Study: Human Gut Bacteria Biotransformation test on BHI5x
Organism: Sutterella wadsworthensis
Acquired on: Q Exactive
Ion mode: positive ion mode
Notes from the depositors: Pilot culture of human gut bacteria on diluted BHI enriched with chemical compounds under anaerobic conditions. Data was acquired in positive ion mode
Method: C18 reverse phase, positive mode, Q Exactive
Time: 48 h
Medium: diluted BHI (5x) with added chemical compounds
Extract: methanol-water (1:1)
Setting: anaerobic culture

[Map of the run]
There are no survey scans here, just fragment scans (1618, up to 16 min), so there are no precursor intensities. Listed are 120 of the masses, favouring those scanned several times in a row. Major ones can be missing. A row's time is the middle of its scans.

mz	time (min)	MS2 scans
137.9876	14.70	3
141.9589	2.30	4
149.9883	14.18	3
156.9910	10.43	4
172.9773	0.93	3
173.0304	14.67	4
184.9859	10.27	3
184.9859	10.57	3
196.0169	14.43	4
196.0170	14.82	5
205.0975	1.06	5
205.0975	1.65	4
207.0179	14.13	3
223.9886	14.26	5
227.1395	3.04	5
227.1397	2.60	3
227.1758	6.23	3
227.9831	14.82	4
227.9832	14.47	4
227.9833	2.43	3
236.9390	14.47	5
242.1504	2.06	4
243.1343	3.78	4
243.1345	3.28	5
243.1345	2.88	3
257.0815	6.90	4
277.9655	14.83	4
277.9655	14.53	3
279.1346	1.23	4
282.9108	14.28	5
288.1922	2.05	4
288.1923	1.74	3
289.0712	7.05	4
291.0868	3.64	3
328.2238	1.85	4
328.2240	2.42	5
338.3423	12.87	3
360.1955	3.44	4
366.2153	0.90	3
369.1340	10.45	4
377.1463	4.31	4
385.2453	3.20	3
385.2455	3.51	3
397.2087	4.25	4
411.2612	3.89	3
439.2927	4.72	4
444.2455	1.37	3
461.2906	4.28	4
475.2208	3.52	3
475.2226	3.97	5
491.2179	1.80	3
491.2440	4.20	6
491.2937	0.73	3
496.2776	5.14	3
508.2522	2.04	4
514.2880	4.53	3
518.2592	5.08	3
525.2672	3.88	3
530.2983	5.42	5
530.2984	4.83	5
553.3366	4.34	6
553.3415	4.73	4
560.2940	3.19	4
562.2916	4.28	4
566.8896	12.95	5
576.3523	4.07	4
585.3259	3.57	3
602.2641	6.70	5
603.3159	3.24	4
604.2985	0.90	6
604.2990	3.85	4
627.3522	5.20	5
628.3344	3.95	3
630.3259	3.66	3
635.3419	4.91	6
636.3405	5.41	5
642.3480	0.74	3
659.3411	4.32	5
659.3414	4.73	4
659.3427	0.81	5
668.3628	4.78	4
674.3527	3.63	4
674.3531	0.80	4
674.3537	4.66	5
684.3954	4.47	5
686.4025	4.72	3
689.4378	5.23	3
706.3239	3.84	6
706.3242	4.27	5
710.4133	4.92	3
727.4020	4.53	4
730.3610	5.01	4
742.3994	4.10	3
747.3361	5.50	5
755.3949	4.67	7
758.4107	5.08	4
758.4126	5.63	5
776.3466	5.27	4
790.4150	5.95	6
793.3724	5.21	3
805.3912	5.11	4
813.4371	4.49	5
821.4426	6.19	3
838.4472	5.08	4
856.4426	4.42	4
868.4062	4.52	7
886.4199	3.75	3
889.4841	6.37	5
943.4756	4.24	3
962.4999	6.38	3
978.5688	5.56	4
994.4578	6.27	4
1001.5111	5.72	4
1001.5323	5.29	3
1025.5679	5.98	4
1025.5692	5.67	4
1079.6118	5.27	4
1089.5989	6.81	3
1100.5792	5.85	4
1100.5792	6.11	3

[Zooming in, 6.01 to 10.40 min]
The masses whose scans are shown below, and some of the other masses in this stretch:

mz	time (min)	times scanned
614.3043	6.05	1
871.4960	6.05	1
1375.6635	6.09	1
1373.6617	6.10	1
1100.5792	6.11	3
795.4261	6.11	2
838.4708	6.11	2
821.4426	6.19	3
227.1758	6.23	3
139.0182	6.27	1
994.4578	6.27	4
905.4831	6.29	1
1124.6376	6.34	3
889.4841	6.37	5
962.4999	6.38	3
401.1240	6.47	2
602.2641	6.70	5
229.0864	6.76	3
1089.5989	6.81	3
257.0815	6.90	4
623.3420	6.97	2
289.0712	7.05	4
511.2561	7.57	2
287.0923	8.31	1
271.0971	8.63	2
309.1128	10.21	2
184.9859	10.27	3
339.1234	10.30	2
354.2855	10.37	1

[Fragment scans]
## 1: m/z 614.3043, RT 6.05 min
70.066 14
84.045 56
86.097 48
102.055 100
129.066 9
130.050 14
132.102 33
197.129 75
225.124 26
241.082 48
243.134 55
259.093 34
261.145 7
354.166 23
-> C27H44N5O11+; most likely C27H43N5O11 as [M+H]+. No structure assigned.
Candidates for C27H43N5O11 [M+H]+, with the chance of each:
CC(C)CC(NC(=O)C(CCC(=O)O)NC(=O)C(CCC(=O)O)NC(=O)C(CC(C)C)NC(=O)C1CCC(=O)N1)C(=O)O (in silico) 11%
CCC(C)C(NC(=O)C(CCC(=O)O)NC(=O)C(CCC(=O)O)NC(=O)C(NC(=O)C1CCC(=O)N1)C(C)CC)C(=O)O (in silico) 5%
something else 84%
Peak formulas, by exact mass:
70.066 C4H8N+
84.045 C4H6NO+
86.097 C5H12N+
102.055 C4H8NO2+
129.066 C5H9N2O2+
130.050 C5H8NO3+
132.102 C6H14NO2+
197.129 C10H17N2O2+
225.124 C11H17N2O3+
241.082 C10H13N2O5+
243.134 C11H19N2O4+
259.093 C10H15N2O6+
261.145 C11H21N2O5+
354.166 C16H24N3O6+

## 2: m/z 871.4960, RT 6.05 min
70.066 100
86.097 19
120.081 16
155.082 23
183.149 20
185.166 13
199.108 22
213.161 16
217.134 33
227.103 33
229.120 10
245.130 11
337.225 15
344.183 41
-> C43H67N8O11+; most likely C43H66N8O11 as [M+H]+. No structure assigned.
Peak formulas, by exact mass:
70.066 C4H8N+
86.097 C5H12N+
120.081 C8H10N+
155.082 C7H11N2O2+
183.149 C10H19N2O+
185.166 C10H21N2O+
199.108 C9H15N2O3+
213.161 C11H21N2O2+
217.134 C13H17N2O+
227.103 C10H15N2O4+
229.120 C11H13N6+
245.130 C14H17N2O2+

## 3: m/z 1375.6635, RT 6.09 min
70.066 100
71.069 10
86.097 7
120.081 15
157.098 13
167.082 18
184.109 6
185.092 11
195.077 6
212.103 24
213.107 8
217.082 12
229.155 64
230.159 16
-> Low-mass fragments fit 167.082 C8H11N2O2+, 157.098 C7H13N2O2+, 120.081 C8H10N+, 86.097 C5H12N+, 70.066 C4H8N+. Commonly read as 120.081 (phenylalanine immonium), 70.066 (proline immonium), though other structures fit.

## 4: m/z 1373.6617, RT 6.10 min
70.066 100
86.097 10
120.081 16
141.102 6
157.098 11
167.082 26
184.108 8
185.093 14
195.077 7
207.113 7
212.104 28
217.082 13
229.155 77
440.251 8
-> Low-mass fragments fit 167.082 C8H11N2O2+, 157.098 C7H13N2O2+, 141.102 C7H13N2O+, 120.081 C8H10N+, 86.097 C5H12N+, 70.066 C4H8N+. Commonly read as 120.081 (phenylalanine immonium), 70.066 (proline immonium), though other structures fit.

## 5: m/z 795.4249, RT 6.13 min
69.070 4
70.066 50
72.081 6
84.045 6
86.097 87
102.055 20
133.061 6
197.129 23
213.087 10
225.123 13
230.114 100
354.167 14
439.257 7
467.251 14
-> C36H59N8O12+; most likely C36H58N8O12 as [M+H]+. No structure assigned.
Peak formulas, by exact mass:
69.070 C5H9+
70.066 C4H8N+
72.081 C4H10N+
84.045 C4H6NO+
86.097 C5H12N+
102.055 C4H8NO2+
133.061 C4H9N2O3+
197.129 C10H17N2O2+
213.087 C9H13N2O4+
225.123 C11H17N2O3+
230.114 C9H16N3O4+

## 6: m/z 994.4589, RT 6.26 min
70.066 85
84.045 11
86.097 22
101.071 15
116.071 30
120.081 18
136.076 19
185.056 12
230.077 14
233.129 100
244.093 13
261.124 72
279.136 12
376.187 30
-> Low-mass fragments fit 136.076 C8H10NO+, 120.081 C8H10N+, 116.071 C5H10NO2+, 101.071 C4H9N2O+, 86.097 C5H12N+, 84.045 C4H6NO+, 70.066 C4H8N+. Commonly read as 136.076 (tyrosine immonium), 120.081 (phenylalanine immonium), 70.066 (proline immonium), though other structures fit.

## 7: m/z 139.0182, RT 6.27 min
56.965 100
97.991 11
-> Likely calcium adduct ion: CaC4H7N2O+.

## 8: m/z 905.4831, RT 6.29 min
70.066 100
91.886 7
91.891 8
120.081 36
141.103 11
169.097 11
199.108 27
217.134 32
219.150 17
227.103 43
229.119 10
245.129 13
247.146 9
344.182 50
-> Low-mass fragments fit 169.097 C8H13N2O2+, 141.103 C7H13N2O+, 120.081 C8H10N+, 70.066 C4H8N+. Commonly read as 120.081 (phenylalanine immonium), 70.066 (proline immonium), though other structures fit.

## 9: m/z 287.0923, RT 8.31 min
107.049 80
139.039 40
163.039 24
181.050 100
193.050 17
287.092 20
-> C16H15O5+; most likely C16H14O5 as [M+H]+. No structure assigned.
Candidates for C16H14O5 [M+H]+, with the chance of each:
O=C1c2c(O)cc(O)cc2OCC1Cc1ccc(O)cc1 9%
O=C(CCc1ccc(O)cc1)c1cc2c(cc1O)OCO2 (in silico) 5%
something else 86%
Peak formulas, by exact mass:
107.049 C7H7O+ (C9H8O4 lost)
139.039 C7H7O3+ (C9H8O2 lost)
163.039 C9H7O3+ (C7H8O2 lost)
181.050 C9H9O4+ (C7H6O lost)
193.050 C10H9O4+ (C6H6O lost)
287.092 precursor

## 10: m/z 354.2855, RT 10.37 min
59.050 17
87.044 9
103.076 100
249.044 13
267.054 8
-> C17H40NO6+; most likely C17H36O6 as [M+NH4]+. No structure assigned.
Candidates for C17H36O6 [M+NH4]+, with the chance of each:
CCCCOCCOCCOCOCCOCCOCCCC 42%
something else 58%
Peak formulas, by exact mass:
59.050 C3H7O+
87.044 C4H7O2+
103.076 C5H11O2+

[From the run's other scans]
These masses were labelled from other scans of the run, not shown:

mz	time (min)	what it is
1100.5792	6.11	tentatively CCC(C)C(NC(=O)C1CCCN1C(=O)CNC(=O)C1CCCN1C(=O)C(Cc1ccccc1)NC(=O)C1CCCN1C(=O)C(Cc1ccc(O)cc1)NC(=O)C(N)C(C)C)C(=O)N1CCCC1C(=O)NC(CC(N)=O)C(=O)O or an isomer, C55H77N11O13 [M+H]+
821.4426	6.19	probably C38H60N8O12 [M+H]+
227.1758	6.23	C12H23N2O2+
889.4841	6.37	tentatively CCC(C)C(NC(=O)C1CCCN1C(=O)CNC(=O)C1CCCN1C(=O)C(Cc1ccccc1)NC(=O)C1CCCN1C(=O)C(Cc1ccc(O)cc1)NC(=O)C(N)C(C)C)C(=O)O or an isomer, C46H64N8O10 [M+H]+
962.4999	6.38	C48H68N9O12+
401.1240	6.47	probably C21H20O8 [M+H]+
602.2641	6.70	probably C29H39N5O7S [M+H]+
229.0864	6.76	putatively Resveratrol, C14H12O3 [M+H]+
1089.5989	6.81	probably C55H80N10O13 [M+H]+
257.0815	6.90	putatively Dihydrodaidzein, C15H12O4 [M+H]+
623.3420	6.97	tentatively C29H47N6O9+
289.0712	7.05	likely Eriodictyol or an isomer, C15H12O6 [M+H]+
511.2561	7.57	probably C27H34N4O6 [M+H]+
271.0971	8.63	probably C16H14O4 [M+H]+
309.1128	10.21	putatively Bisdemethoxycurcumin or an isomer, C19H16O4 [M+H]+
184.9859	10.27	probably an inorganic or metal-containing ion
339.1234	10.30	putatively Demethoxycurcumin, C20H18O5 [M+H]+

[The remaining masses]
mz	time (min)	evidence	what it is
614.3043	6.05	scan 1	probably C27H43N5O11 [M+H]+
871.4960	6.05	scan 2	probably C43H66N8O11 [M+H]+
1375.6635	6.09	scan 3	unlabelled
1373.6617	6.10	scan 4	unlabelled
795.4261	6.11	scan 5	probably C36H58N8O12 [M+H]+
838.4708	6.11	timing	probably [M+NH4]+ of the molecule that gives 821.4426 (C38H60N8O12)
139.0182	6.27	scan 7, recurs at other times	probably a calcium adduct ion (perhaps background, or a peak's tail)
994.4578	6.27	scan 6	unlabelled
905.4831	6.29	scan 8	unlabelled
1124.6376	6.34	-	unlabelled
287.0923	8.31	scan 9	probably C16H14O5 [M+H]+
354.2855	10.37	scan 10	probably C17H36O6 [M+NH4]+

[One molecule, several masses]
- At 6.19 min, 2 masses probably come from one molecule, C38H60N8O12: 821.4426 [M+H]+ and 838.4708 [M+NH4]+.